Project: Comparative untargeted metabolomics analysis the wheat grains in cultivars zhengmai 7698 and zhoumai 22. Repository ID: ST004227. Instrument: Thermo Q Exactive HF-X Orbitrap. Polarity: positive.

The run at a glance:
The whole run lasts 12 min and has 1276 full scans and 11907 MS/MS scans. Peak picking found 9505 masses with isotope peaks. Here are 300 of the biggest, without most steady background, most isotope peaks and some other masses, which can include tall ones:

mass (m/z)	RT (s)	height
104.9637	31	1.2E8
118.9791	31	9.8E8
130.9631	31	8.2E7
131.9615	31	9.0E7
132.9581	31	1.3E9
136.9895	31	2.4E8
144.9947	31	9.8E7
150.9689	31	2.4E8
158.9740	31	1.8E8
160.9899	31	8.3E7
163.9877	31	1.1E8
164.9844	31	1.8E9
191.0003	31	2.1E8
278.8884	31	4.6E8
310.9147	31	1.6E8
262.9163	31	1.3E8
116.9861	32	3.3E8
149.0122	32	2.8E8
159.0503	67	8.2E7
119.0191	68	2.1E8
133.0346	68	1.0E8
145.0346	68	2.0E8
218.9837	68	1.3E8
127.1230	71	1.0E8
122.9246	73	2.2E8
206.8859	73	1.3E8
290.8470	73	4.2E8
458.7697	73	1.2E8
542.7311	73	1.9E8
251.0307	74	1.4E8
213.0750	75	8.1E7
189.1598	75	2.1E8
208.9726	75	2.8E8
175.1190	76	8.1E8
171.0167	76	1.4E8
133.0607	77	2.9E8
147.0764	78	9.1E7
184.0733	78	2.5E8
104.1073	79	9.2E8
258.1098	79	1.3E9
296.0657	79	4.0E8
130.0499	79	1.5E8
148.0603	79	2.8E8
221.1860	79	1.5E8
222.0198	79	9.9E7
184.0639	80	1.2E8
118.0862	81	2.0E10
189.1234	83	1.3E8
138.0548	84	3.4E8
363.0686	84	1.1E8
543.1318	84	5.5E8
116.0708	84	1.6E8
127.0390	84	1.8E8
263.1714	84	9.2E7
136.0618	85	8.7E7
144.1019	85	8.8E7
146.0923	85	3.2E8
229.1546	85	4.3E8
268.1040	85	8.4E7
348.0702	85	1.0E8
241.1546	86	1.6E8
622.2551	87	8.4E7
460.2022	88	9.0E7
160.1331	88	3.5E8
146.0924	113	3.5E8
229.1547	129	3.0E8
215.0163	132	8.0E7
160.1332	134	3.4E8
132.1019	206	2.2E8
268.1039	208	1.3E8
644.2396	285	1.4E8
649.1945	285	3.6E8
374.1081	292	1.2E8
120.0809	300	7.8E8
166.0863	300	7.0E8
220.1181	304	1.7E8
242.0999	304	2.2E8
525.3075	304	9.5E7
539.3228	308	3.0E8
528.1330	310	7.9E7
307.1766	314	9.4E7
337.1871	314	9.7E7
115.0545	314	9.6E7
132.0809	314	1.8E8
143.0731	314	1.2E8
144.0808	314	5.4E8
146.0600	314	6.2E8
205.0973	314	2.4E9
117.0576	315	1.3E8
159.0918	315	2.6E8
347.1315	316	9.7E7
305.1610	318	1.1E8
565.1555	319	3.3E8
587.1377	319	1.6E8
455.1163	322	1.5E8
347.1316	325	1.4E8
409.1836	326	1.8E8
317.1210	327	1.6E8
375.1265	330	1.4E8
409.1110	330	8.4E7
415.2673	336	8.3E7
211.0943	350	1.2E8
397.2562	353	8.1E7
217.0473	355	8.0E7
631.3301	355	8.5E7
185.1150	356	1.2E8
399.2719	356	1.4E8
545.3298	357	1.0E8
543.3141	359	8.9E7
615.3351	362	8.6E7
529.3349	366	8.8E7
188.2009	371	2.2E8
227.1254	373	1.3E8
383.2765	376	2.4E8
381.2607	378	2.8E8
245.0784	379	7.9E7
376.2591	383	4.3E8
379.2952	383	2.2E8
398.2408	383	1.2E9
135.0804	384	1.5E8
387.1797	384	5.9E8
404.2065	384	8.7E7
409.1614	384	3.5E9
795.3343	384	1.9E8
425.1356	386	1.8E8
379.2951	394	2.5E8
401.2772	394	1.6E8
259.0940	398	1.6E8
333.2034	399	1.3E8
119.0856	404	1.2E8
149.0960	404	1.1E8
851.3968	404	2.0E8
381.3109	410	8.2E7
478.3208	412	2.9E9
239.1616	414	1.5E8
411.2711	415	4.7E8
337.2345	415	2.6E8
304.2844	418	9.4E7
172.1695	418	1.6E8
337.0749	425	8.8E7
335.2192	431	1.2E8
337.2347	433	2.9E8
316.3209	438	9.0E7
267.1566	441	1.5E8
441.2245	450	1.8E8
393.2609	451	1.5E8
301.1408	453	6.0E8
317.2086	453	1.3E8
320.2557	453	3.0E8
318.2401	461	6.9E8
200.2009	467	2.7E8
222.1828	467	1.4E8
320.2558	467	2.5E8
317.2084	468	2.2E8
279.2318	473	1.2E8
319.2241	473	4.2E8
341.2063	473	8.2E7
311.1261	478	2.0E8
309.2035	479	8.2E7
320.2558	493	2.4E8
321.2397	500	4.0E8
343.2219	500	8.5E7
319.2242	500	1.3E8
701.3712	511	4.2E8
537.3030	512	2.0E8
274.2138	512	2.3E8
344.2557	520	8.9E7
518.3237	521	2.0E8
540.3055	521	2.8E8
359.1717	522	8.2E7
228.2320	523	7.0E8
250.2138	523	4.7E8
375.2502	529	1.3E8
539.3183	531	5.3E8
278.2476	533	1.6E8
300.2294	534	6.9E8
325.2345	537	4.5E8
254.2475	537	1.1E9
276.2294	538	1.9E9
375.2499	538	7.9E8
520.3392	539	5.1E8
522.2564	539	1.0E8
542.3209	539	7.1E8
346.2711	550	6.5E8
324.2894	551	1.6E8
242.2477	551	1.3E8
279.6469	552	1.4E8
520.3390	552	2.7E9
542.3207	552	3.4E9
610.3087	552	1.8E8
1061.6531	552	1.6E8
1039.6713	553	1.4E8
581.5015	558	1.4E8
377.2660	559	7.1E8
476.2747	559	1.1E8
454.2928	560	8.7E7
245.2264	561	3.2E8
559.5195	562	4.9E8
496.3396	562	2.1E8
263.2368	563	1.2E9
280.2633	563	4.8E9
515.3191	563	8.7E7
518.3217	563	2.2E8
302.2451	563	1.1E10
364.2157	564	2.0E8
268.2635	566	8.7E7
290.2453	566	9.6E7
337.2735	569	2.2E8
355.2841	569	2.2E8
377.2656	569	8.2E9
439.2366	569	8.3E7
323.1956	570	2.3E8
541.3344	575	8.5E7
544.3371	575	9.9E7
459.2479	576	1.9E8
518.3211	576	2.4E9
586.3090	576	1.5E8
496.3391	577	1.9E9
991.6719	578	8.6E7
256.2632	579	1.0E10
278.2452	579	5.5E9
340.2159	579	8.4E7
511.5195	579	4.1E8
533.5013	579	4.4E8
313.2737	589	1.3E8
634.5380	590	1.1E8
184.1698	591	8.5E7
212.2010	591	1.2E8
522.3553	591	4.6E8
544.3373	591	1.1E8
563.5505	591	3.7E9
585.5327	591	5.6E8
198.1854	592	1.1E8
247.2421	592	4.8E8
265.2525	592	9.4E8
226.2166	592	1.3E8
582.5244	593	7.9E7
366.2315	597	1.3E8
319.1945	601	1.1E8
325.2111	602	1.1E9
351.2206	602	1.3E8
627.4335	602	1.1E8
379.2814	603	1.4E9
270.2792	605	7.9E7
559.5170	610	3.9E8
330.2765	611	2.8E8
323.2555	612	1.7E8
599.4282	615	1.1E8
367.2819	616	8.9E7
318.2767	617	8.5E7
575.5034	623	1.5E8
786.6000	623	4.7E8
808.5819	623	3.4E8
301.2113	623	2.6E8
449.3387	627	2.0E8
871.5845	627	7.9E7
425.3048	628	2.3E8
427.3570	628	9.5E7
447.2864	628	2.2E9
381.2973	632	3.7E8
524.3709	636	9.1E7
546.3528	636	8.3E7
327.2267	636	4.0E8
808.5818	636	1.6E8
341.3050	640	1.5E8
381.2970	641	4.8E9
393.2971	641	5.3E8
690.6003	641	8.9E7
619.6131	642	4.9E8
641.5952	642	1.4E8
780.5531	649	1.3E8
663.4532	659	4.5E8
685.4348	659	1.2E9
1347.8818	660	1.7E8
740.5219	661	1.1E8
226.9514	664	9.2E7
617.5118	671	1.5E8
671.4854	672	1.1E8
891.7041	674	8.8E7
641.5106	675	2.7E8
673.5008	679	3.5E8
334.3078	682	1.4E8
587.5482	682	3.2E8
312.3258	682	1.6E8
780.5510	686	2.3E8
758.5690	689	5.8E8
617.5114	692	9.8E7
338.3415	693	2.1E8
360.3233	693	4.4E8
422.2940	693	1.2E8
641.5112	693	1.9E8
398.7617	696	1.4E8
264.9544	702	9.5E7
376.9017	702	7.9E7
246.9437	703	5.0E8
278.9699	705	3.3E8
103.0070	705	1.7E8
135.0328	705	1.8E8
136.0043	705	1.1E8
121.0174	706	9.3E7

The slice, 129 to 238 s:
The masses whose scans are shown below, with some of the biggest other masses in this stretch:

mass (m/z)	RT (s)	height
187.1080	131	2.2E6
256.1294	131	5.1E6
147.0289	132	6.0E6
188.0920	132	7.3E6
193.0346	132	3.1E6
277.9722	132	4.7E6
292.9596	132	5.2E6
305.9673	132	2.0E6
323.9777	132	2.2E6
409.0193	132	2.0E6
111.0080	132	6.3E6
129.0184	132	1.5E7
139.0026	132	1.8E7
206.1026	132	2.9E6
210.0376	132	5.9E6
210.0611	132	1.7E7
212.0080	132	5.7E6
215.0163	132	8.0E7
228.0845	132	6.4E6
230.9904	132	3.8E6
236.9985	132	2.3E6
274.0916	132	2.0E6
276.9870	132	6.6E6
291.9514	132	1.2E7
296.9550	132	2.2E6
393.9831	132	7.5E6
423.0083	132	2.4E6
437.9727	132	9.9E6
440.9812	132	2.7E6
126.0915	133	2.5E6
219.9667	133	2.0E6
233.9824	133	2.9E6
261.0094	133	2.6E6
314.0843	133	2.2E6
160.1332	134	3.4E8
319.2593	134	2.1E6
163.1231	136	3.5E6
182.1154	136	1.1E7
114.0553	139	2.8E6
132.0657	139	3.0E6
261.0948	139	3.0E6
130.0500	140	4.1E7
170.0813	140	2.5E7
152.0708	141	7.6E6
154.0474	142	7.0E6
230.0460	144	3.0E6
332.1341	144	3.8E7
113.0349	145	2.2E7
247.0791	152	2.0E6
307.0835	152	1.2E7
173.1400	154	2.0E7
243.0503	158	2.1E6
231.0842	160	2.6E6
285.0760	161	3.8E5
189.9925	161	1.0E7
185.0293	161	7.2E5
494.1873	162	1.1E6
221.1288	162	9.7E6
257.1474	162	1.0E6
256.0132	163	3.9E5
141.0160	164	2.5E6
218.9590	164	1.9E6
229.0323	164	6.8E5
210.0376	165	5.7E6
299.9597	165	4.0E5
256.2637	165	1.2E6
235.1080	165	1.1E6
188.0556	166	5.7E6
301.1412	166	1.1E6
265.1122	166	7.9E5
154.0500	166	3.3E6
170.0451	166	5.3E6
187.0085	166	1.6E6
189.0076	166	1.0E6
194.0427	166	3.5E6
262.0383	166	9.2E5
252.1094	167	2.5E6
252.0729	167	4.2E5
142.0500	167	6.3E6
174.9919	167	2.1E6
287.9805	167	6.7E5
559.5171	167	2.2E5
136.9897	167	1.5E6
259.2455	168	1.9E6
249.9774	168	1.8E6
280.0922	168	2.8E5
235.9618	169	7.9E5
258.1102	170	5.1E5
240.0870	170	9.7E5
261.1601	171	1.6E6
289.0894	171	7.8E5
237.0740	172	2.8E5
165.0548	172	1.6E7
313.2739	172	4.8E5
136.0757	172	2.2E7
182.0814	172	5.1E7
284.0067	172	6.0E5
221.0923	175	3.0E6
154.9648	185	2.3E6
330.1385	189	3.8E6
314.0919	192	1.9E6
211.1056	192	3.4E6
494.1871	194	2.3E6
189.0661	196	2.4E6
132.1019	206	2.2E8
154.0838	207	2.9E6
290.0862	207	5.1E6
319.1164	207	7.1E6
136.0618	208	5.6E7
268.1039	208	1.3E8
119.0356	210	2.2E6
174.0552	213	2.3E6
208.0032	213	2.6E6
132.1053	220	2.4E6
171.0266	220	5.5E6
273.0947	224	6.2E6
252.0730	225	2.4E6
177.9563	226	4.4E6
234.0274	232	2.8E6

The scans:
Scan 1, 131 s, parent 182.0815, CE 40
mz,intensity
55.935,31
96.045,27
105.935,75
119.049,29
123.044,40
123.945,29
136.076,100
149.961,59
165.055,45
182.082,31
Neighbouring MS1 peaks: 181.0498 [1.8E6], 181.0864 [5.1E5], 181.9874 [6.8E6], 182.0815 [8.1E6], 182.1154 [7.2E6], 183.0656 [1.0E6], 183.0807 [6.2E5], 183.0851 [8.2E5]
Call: [M+H]+ of C9H11NO3; best candidate, uncertain: Tyrosine, NC(Cc1ccc(O)cc1)C(=O)O. Estimated probability 0.69. Likely class: Carboxylic acids and derivatives. The spectrum may be mixed.
Fragment ions: 96.045: C5H6NO+ (C4H6O2 lost); 119.049: C8H7O+ (CH5NO2 lost); 123.044: C7H7O2+ (C2H5NO lost); 136.076: C8H10NO+ (CH2O2 lost); 165.055: C9H9O3+ (NH3 lost); 182.082: precursor
Possible structures for C9H11NO3 [M+H]+ (probability): Tyrosine, NC(Cc1ccc(O)cc1)C(=O)O 0.69; not listed 0.31

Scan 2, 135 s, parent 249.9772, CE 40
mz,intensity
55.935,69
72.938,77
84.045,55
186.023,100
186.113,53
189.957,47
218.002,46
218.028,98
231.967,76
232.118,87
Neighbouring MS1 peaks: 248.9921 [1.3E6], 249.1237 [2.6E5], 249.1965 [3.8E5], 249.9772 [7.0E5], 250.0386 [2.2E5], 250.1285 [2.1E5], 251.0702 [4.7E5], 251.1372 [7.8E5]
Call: Likely iron adduct ion: FeC6H10O7+. Estimated probability 0.53. The spectrum may be mixed.

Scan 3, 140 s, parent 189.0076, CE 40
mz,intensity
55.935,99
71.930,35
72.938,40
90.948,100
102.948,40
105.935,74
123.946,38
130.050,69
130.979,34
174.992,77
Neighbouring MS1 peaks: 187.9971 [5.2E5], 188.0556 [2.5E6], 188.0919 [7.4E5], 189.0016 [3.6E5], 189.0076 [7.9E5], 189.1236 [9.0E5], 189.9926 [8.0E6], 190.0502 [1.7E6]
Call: Reads as inorganic or metal-containing ion. Estimated probability 0.80. The spectrum may be mixed.

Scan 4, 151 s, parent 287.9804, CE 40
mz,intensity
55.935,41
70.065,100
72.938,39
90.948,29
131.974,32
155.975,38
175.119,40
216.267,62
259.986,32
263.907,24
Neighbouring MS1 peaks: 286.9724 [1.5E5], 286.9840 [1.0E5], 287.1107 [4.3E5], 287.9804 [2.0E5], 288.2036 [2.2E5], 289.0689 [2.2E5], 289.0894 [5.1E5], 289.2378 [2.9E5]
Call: Reads as inorganic or metal-containing ion. Estimated probability 0.80. The spectrum may be mixed.

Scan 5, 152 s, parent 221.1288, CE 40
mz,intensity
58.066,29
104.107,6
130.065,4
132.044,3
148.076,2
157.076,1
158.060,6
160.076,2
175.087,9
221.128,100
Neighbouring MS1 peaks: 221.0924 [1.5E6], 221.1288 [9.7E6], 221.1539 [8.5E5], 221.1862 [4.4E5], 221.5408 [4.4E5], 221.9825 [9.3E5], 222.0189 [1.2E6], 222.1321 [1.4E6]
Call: Ion C12H17N2O2+, likely [M+H]+ of C12H16N2O2; structure open. Estimated probability 0.76.
Fragment ions: 58.066: C3H8N+; 130.065: C9H8N+ (C3H9NO2 lost); 132.044: C8H6NO+ (C4H11NO lost); 148.076: C9H10NO+ (C3H7NO lost); 157.076: C10H9N2+; 158.060: C10H8NO+; 160.076: C10H10NO+ (C2H7NO lost); 175.087: C10H11N2O+ (C2H6O lost); 221.128: precursor
Possible structures for C12H16N2O2 [M+H]+ (probability): O=c1cccc2n1CC1CC2CN(CO)C1 0.46; C[N+]1([O-])CC2CC(C1)c1cccc(=O)n1C2 0.03; not listed 0.51

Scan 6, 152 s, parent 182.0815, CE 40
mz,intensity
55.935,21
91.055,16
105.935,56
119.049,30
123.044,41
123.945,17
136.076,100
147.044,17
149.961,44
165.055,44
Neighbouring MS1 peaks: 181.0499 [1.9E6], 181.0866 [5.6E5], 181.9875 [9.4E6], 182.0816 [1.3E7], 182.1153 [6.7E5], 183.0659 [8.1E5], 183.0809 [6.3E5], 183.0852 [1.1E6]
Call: Likely Tyrosine, NC(Cc1ccc(O)cc1)C(=O)O (C9H11NO3, [M+H]+). Estimated probability 0.71. Likely class: Carboxylic acids and derivatives.
Fragment ions: 91.055: C7H7+ benzyl/tropylium; 119.049: C8H7O+ (CH5NO2 lost); 123.044: C7H7O2+ (C2H5NO lost); 136.076: C8H10NO+ tyrosine immonium; 147.044: C9H7O2+ (H2O + NH3 lost); 165.055: C9H9O3+ (NH3 lost)
Possible structures for C9H11NO3 [M+H]+ (probability): Tyrosine, NC(Cc1ccc(O)cc1)C(=O)O 0.71; not listed 0.29

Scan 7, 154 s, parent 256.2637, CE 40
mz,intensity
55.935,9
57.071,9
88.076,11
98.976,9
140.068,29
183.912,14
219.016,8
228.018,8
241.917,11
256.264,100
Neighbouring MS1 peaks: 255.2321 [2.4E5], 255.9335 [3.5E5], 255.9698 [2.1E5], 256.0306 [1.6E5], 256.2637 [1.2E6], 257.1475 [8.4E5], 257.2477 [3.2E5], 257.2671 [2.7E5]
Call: Ion C16H34NO+, likely [M+H]+ of C16H33NO; structure open.

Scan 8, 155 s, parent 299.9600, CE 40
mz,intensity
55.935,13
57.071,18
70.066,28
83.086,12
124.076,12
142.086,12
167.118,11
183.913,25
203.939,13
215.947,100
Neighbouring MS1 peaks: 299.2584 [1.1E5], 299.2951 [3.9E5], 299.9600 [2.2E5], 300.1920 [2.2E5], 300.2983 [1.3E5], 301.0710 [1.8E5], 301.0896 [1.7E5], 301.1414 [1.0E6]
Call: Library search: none. No formula scored well. Low-mass fragments fit 83.086 C6H11+, 70.066 C4H8N+, 57.071 C4H9+. Possible markers: 70.066 (proline immonium). The spectrum may be mixed.

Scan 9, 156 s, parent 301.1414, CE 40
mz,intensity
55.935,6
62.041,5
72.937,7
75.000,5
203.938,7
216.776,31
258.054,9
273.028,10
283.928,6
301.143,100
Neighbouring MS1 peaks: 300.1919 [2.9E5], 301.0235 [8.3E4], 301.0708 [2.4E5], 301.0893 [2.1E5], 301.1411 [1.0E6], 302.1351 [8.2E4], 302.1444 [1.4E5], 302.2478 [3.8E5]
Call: The ion is C16H22NaO4+. Another ion of the same compound would help confirm this.

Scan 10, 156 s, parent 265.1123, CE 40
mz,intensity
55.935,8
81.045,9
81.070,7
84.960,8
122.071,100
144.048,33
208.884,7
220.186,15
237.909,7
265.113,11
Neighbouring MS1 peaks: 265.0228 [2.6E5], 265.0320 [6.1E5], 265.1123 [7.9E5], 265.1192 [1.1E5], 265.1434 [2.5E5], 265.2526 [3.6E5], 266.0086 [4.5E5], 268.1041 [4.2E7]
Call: The ion is C12H17N4OS+. Estimated probability 0.98.
Fragment ions: 81.045: C4H5N2+; 81.070: C6H9+; 122.071: C6H8N3+; 144.048: C6H10NOS+; 265.113: precursor

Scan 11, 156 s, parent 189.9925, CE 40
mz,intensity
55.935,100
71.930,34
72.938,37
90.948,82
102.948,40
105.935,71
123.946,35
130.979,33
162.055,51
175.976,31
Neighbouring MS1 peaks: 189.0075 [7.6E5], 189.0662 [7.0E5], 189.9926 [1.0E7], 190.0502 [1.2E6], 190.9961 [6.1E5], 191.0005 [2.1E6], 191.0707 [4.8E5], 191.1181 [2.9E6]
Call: Reads as inorganic or metal-containing ion. Estimated probability 0.80.

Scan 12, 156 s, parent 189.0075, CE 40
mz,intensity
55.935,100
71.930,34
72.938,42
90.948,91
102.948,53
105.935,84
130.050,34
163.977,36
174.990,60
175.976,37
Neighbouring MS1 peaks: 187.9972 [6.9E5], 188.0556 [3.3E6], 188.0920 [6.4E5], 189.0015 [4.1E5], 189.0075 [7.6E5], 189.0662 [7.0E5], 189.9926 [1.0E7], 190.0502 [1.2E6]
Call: Reads as inorganic or metal-containing ion. Estimated probability 0.80. The spectrum may be mixed.

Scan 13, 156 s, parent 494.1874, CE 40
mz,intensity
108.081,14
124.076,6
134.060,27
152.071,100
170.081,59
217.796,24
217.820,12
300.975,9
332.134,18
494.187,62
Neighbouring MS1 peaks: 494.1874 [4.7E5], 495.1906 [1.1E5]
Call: Best ion formula, uncertain: C20H32NO13+. Estimated probability 0.79.
Fragment ions: 108.081: C7H10N+; 124.076: C7H10NO+; 134.060: C8H8NO+; 152.071: C8H10NO2+; 170.081: C8H12NO3+; 332.134: C14H22NO8+; 494.187: precursor

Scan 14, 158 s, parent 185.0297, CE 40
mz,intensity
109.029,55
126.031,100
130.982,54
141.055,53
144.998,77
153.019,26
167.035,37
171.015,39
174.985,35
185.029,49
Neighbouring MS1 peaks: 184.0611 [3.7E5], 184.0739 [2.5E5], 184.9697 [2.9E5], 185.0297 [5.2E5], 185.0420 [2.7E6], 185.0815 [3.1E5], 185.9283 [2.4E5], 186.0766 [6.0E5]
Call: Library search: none. No formula scored well. The spectrum may be mixed.

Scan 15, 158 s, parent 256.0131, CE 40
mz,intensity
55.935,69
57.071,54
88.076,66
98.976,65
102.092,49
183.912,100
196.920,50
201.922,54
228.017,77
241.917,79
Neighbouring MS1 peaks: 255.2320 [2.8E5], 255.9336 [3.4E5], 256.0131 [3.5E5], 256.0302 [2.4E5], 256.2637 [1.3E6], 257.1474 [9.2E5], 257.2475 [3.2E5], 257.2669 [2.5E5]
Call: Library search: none. No formula scored well. Low-mass fragments fit 88.076 C4H10NO+. The spectrum may be mixed.

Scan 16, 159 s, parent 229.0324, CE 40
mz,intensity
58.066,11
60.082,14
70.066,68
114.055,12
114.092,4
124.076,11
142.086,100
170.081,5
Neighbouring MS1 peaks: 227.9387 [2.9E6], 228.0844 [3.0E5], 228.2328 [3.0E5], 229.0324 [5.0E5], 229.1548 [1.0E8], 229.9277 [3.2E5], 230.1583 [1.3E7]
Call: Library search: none. No formula scored well. The spectrum may be mixed.

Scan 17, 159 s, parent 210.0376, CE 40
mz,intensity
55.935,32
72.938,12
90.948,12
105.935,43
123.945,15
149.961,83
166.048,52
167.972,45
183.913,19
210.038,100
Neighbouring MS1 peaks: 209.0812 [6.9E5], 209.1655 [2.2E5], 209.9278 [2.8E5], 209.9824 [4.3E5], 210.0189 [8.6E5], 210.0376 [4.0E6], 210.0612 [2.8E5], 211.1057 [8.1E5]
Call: The ion is C7H9NNaO5+. Another ion of the same compound would help confirm this. Much of the strong signal is not assigned to this ion.

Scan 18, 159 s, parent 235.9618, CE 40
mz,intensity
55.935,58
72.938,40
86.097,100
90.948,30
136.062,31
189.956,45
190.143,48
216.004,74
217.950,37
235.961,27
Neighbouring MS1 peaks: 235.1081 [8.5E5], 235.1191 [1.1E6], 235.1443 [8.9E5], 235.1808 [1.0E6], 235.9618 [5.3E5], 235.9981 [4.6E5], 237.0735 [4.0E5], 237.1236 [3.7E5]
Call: Reads as inorganic or metal-containing ion. Estimated probability 0.80. The spectrum may be mixed.

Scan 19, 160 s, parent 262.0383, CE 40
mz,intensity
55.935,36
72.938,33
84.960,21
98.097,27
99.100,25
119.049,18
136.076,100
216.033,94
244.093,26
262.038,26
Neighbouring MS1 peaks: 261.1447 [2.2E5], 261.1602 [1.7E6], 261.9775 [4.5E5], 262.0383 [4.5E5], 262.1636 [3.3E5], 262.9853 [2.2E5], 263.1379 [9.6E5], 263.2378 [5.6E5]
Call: [M+H]+ of C9H11NO6S; best candidate, uncertain: tyrosine O-sulfate, NC(Cc1ccc(OS(=O)(=O)O)cc1)C(=O)O. The spectrum may be mixed.

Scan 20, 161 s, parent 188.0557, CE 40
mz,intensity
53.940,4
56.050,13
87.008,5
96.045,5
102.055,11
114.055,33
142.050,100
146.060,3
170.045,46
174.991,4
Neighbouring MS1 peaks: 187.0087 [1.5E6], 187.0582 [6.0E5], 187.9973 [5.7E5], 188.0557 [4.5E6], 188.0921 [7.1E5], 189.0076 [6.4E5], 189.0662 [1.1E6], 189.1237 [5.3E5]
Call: The ion is C7H10NO5+. Estimated probability 1.00.
Fragment ions: 56.050: C3H6N+; 87.008: C3H3O3+; 96.045: C5H6NO+ (C2H4O4 lost); 102.055: C4H8NO2+ (C3H2O3 lost); 114.055: C5H8NO2+ (C2H2O3 lost); 142.050: C6H8NO3+ (CH2O2 lost); 170.045: C7H8NO4+ (H2O lost)

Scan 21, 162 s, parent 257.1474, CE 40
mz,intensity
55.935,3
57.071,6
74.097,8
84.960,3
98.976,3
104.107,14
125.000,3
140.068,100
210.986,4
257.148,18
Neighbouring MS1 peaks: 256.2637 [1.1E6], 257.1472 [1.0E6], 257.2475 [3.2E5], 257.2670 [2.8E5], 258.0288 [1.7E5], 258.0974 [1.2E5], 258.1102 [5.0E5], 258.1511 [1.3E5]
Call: The ion is C10H22N2NaO4+. Estimated probability 0.97.
Fragment ions: 57.071: C4H9+; 74.097: C4H12N+; 104.107: C5H14NO+; 140.068: C5H11NNaO2+; 257.148: precursor

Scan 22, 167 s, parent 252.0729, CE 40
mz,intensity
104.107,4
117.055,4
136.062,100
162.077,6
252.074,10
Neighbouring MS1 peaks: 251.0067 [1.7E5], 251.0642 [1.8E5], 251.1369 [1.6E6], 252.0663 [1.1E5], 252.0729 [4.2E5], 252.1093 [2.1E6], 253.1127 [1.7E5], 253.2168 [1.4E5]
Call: Ion C9H10N5O4+, likely [M+H]+ of C9H9N5O4; structure open. Estimated probability 0.99.
Fragment ions: 136.062: C5H6N5+; 162.077: C7H8N5+ (C2H2O4 lost); 252.074: precursor
Possible structures for C9H9N5O4 [M+H]+ (probability): 2-(6-aminopurin-9-yl)butanedioic acid, Nc1ncnc2c1ncn2C(CC(=O)O)C(=O)O 0.43; 2-(9H-purin-6-ylamino)butanedioic acid, O=C(O)CC(Nc1ncnc2[nH]cnc12)C(=O)O 0.33; not listed 0.24

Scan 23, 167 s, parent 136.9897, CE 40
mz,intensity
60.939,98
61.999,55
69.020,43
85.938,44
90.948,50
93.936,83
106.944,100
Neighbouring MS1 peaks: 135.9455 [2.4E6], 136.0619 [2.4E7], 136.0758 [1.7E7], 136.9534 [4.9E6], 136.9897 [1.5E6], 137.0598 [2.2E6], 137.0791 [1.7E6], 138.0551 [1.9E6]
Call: Reads as inorganic or metal-containing ion. Estimated probability 0.80. The spectrum may be mixed.

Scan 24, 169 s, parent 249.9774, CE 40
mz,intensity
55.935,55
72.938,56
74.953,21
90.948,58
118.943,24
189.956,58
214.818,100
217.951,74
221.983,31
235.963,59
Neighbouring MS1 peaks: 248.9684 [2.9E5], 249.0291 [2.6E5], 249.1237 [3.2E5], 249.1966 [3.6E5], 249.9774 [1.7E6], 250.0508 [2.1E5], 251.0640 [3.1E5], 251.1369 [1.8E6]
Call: Reads as inorganic or metal-containing ion. Estimated probability 0.80.

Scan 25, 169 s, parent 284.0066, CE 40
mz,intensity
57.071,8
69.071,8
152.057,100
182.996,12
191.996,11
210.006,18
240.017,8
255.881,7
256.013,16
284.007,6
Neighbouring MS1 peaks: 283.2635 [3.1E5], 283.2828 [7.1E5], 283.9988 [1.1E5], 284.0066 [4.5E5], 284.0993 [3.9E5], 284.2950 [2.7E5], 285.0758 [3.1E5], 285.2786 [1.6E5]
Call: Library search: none. No formula scored well. Low-mass fragments fit 69.071 C5H9+, 57.071 C4H9+. The spectrum may be mixed.

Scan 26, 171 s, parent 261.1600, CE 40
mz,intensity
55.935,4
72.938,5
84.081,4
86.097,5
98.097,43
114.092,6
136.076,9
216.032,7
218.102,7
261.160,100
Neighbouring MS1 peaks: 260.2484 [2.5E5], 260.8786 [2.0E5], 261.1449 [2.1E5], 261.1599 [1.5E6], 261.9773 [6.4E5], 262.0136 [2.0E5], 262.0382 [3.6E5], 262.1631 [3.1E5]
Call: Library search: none. Ranked ion formulas (unconfirmed): C15H21N2O2+ 0.58. The first would be C15H20N2O2 as [M+H]+. Assuming C15H21N2O2+: peaks explained: 136.076 C8H10NO+, 114.092 C6H12NO+, 98.097 C6H12N+, 86.097 C5H12N+, 84.081 C5H10N+.

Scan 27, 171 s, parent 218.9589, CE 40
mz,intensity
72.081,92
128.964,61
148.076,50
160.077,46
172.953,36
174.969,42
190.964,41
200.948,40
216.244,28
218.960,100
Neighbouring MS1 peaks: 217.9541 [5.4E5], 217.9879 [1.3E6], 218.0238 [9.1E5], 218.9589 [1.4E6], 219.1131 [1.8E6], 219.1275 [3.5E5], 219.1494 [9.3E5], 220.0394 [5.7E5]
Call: Reads as inorganic or metal-containing ion. Estimated probability 0.80. The spectrum may be mixed.

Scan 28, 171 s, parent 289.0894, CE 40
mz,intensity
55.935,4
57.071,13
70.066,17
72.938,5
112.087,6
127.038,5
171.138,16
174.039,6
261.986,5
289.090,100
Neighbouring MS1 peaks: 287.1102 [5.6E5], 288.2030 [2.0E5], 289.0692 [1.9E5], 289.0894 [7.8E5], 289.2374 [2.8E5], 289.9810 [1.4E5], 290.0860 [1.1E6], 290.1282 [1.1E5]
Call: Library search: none. No formula scored well. Neutral losses: C6H10O5 to 127.038. Low-mass fragments fit 112.087 C5H10N3+, 70.066 C4H8N+, 57.071 C4H9+. Possible markers: 70.066 (proline immonium).

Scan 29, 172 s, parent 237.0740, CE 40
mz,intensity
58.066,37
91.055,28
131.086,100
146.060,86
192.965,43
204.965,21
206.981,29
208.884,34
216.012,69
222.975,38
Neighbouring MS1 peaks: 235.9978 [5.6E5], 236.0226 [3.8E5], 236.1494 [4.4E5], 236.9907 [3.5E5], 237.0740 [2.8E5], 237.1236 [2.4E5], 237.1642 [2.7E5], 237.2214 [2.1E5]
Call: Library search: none. No formula scored well. Low-mass fragments fit 91.055 C7H7+, 58.066 C3H8N+. Possible markers: 91.055 (benzyl or tropylium). The spectrum may be mixed.

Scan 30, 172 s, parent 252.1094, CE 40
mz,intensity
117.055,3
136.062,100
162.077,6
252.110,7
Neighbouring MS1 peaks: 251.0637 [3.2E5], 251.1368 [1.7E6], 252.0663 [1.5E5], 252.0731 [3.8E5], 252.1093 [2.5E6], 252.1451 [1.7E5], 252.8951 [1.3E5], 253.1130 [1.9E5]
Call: [M+H]+ of C10H13N5O3; best candidate, uncertain: Deoxyadenosine, Nc1ncnc2c1ncn2C1CC(O)C(CO)O1. Estimated probability 0.55.
Fragment ions: 136.062: C5H6N5+; 162.077: C7H8N5+ (C3H6O3 lost); 252.110: precursor
Possible structures for C10H13N5O3 [M+H]+ (probability): Deoxyadenosine, Nc1ncnc2c1ncn2C1CC(O)C(CO)O1 0.55; 5'-deoxyadenosine, CC1OC(n2cnc3c(N)ncnc32)C(O)C1O 0.05; not listed 0.40

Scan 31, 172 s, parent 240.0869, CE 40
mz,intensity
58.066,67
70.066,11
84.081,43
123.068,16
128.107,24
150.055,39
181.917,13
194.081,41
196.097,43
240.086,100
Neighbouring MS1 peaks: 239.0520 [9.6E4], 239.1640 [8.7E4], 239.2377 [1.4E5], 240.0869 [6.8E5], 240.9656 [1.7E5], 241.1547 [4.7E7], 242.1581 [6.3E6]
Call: Best ion formula, uncertain: C11H14NO5+. Estimated probability 0.84.
Fragment ions: 58.066: C3H8N+; 70.066: C4H8N+; 84.081: C5H10N+; 123.068: C7H9NO+•; 150.055: C8H8NO2+ (C3H6O3 lost); 194.081: C10H12NO3+ (CH2O2 lost); 196.097: C10H14NO3+ (CO2 lost); 240.086: precursor

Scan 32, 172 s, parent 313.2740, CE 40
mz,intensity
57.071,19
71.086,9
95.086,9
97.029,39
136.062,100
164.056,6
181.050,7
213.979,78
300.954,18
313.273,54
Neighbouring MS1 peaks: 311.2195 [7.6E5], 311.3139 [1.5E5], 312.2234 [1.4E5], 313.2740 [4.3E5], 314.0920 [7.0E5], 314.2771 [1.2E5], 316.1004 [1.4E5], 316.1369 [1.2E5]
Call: Best ion formula, uncertain: C19H37O3+. This spectrum alone may not be enough to confirm it. Much of the strong signal is not assigned to this ion.

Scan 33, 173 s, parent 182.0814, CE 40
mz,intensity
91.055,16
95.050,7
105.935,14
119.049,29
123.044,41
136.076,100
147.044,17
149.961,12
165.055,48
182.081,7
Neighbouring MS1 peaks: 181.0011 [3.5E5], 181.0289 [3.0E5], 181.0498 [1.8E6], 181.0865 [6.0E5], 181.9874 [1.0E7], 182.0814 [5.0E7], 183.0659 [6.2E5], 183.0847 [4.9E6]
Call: The ion is C9H12NO3+. Estimated probability 1.00. Likely class: Carboxylic acids and derivatives.
Fragment ions: 91.055: C7H7+ (C2H5NO3 lost); 95.050: C6H7O+ (C3H5NO2 lost); 119.049: C8H7O+ (CH5NO2 lost); 123.044: C7H7O2+ (C2H5NO lost); 136.076: C8H10NO+ (CH2O2 lost); 147.044: C9H7O2+ (H2O + NH3 lost); 165.055: C9H9O3+ (NH3 lost); 182.081: precursor

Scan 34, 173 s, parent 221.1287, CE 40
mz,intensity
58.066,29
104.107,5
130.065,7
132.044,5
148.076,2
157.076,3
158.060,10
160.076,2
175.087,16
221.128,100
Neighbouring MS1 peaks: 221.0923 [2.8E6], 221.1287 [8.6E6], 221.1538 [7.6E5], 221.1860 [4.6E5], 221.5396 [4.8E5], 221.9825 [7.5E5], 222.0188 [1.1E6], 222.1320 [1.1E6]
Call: Best ion formula, uncertain: C12H17N2O2+. This spectrum alone may not be enough to confirm it. Estimated probability 0.78.
Fragment ions: 58.066: C3H8N+; 130.065: C9H8N+ (C3H9NO2 lost); 132.044: C8H6NO+ (C4H11NO lost); 148.076: C9H10NO+ (C3H7NO lost); 157.076: C10H9N2+; 158.060: C10H8NO+; 160.076: C10H10NO+ (C2H7NO lost); 175.087: C10H11N2O+ (C2H6O lost); 221.128: precursor
Possible structures for C12H16N2O2 [M+H]+ (probability): O=c1cccc2n1CC1CC2CN(CO)C1 0.33; not listed 0.67

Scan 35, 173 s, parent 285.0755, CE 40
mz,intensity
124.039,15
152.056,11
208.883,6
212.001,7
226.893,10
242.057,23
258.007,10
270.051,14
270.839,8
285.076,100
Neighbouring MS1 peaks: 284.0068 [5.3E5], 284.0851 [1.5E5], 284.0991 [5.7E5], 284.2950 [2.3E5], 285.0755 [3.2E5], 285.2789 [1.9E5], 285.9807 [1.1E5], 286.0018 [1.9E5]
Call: The ion is C16H13O5+.

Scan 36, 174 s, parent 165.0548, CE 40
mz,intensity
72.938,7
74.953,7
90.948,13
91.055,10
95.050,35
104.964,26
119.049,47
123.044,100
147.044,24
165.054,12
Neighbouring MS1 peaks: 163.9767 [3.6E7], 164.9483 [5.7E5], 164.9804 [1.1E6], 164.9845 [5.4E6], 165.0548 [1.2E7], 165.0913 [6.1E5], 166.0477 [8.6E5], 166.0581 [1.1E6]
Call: This mass peaks at the same time as that of scan 6, and the two masses fit one molecule, C9H11NO3, as [M+H]+ there and [M+H-NH3]+ here. The ion is then C9H9O3+.
Fragment ions: 91.055: C7H7+ (C2H2O3 lost); 95.050: C6H7O+ (C3H2O2 lost); 119.049: C8H7O+ (CH2O2 lost); 123.044: C7H7O2+ (C2H2O lost); 147.044: C9H7O2+ (H2O lost); 165.054: precursor

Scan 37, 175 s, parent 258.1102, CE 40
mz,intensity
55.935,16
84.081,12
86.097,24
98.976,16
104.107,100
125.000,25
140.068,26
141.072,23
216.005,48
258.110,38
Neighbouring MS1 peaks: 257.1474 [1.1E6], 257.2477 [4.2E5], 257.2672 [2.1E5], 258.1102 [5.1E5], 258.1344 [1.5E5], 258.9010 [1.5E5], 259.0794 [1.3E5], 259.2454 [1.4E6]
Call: The ion is C8H21NO6P+. Estimated probability 0.94. Likely class: Glycerophospholipids.
Fragment ions: 84.081: C5H10N+; 86.097: C5H12N+; 104.107: C5H14NO+; 125.000: C2H6O4P+; 258.110: precursor

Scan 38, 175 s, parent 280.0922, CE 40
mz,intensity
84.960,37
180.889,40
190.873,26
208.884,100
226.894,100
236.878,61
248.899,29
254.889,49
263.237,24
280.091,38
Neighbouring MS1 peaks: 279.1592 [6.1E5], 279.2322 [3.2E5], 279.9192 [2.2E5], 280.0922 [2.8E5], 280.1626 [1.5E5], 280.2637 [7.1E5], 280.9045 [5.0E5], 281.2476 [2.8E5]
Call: The ion is C8H20NNaO6P+. Another ion of the same compound would help confirm this. Much of the strong signal is not assigned to this ion. The spectrum may be mixed.

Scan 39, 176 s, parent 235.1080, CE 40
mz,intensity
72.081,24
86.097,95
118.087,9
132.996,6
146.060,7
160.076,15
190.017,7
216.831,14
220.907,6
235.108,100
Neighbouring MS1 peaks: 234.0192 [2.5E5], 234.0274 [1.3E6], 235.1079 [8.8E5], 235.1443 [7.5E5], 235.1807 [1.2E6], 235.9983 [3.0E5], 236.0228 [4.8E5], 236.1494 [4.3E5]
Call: Ion C12H15N2O3+, likely [M+H]+ of C12H14N2O3; structure open. The spectrum may be mixed.

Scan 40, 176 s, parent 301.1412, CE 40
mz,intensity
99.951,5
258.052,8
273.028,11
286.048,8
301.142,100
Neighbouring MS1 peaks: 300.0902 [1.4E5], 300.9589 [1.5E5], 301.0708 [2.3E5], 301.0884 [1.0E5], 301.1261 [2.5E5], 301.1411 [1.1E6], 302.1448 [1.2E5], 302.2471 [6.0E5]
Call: The ion is C16H22NaO4+. Another ion of the same compound would help confirm this.

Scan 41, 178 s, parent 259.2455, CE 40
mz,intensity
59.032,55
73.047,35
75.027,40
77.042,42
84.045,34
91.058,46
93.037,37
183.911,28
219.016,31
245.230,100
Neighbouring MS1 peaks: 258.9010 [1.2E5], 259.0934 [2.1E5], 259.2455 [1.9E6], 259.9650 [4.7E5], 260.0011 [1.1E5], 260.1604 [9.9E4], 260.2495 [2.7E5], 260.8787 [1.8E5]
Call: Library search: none. No formula scored well.

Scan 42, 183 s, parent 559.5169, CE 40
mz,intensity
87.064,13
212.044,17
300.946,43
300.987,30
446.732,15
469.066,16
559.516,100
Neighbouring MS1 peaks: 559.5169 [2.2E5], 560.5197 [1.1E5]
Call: The ion is C34H68N2NaO2+. Another ion of the same compound would help confirm this. Much of the strong signal is not assigned to this ion.

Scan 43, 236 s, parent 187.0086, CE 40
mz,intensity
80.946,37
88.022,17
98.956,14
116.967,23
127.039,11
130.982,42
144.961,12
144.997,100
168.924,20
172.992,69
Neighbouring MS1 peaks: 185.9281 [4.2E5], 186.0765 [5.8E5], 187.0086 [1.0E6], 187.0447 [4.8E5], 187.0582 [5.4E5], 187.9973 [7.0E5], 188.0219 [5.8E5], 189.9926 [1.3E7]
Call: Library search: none. No formula scored well. Neutral losses: C2H2O to 144.997. The spectrum may be mixed.

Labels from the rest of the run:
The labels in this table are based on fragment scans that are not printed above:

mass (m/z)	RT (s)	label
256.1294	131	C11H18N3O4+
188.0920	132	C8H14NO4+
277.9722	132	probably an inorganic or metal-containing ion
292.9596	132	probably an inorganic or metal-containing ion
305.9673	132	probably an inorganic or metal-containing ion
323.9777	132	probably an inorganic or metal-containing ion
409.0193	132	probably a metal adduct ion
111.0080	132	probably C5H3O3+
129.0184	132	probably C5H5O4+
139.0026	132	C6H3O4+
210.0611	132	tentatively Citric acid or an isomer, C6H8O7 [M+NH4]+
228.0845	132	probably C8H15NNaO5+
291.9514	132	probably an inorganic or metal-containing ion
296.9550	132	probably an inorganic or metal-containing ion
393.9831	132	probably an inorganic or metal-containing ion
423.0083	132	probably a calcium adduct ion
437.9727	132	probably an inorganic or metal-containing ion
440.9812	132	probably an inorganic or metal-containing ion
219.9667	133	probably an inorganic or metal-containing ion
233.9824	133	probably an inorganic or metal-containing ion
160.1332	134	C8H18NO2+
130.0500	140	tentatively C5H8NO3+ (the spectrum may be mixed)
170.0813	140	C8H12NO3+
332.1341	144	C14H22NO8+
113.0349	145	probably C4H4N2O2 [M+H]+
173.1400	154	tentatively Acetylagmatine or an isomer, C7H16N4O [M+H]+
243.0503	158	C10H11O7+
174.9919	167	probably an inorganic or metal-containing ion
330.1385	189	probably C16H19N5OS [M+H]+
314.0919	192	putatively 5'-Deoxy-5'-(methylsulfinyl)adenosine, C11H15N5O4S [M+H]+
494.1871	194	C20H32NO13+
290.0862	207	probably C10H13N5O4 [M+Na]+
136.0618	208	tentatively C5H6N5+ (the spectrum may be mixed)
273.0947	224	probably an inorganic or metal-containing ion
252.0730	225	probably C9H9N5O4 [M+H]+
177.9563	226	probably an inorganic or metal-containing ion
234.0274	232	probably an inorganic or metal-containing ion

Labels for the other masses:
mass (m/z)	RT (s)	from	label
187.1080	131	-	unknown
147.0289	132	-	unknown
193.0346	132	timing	probably [M+H]+ of the molecule that gives 210.0611 (tentatively Citric acid or an isomer)
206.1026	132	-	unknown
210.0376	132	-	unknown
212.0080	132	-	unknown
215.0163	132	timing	probably [M+Na]+ of the molecule that gives 210.0611 (tentatively Citric acid or an isomer)
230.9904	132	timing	probably [M+K]+ of the molecule that gives 210.0611 (tentatively Citric acid or an isomer)
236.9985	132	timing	probably [M+2Na-H]+ of the molecule that gives 210.0611 (tentatively Citric acid or an isomer)
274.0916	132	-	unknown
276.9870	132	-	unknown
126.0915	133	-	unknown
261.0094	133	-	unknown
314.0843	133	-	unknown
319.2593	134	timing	probably [2M+H]+ of the molecule that gives 160.1332 (C8H17NO2)
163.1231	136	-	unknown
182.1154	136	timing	probably [M+Na]+ of the molecule that gives 160.1332 (C8H17NO2)
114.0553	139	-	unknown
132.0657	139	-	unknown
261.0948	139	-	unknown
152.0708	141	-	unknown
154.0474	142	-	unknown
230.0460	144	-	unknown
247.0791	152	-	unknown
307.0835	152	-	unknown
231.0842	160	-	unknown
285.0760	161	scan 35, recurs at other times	probably C16H13O5+ (perhaps background, or a peak's tail)
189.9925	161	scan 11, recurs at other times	probably an inorganic or metal-containing ion (perhaps background, or a peak's tail)
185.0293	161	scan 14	unknown
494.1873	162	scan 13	tentatively C20H32NO13+
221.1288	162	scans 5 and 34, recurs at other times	probably C12H16N2O2 [M+H]+ (perhaps background, or a peak's tail)
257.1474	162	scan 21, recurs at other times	C10H22N2NaO4+ (perhaps background, or a peak's tail)
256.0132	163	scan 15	unknown
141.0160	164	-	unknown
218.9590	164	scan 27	probably an inorganic or metal-containing ion
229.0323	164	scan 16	unknown
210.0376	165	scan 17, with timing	probably [M+Na]+ of the molecule that gives 188.0556 (C7H9NO5)
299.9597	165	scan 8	unknown
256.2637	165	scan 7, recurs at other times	probably C16H33NO [M+H]+ (perhaps background, or a peak's tail)
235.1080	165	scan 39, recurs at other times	probably C12H14N2O3 [M+H]+ (the spectrum may be mixed) (perhaps background, or a peak's tail)
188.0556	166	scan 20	C7H10NO5+, which with 210.0376 and 170.0451 fits [M+H]+ of C7H9NO5
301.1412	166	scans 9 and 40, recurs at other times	probably C16H22NaO4+ (perhaps background, or a peak's tail)
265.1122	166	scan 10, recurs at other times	C12H17N4OS+ (perhaps background, or a peak's tail)
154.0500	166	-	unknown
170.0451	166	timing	probably [M+H-H2O]+ of the molecule that gives 188.0556 (C7H9NO5)
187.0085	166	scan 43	unknown
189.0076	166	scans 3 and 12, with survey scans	probably an isotope peak of 187.0085
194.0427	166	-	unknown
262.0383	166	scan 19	tentatively tyrosine O-sulfate, C9H11NO6S [M+H]+ (the spectrum may be mixed)
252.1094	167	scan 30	tentatively Deoxyadenosine, C10H13N5O3 [M+H]+
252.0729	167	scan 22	probably C9H9N5O4 [M+H]+
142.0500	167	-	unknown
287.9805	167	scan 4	probably an inorganic or metal-containing ion
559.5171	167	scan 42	probably C34H68N2NaO2+ (the spectrum may be mixed)
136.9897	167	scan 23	probably an inorganic or metal-containing ion
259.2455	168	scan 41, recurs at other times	unknown (perhaps background, or a peak's tail)
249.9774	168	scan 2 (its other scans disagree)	probably an iron adduct ion
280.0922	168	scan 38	probably C8H20NNaO6P+ (the spectrum may be mixed)
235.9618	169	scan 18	probably an inorganic or metal-containing ion
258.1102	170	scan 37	C8H21NO6P+
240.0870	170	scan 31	tentatively C11H14NO5+
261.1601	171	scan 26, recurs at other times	unknown (perhaps background, or a peak's tail)
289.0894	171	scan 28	unknown
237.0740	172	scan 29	unknown
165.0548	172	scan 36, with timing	probably [M+H-NH3]+ of the molecule that gives 182.0814 (likely Tyrosine)
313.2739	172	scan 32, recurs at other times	tentatively C19H37O3+ (the spectrum may be mixed) (perhaps background, or a peak's tail)
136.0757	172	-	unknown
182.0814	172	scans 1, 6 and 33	likely Tyrosine, C9H11NO3 [M+H]+
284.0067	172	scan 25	unknown
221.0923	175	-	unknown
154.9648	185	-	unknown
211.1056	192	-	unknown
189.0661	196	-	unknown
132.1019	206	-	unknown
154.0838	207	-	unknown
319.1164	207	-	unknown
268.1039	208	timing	probably [M+H]+ of the molecule that gives 290.0862 (C10H13N5O4)
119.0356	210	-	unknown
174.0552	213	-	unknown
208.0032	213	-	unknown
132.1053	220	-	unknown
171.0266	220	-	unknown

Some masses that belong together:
- At 132 s, 5 masses probably come from one molecule, tentatively Citric acid or an isomer (C6H8O7): 210.0611 [M+NH4]+, 193.0346 [M+H]+, 215.0163 [M+Na]+, 230.9904 [M+K]+ and 236.9985 [M+2Na-H]+.
- At 134 s, 3 masses probably come from one molecule, C8H17NO2: 160.1332 [M+H]+, 182.1154 [M+Na]+ and 319.2593 [2M+H]+.
- At 166 s, 3 masses probably come from one molecule, C7H9NO5: 188.0556 [M+H]+, 210.0376 [M+Na]+ and 170.0451 [M+H-H2O]+.
- At 172 s, 2 masses probably come from one molecule, likely Tyrosine (C9H11NO3): 182.0814 [M+H]+ and 165.0548 [M+H-NH3]+.
- At 207 s, 2 masses probably come from one molecule, C10H13N5O4: 290.0862 [M+Na]+ and 268.1039 [M+H]+.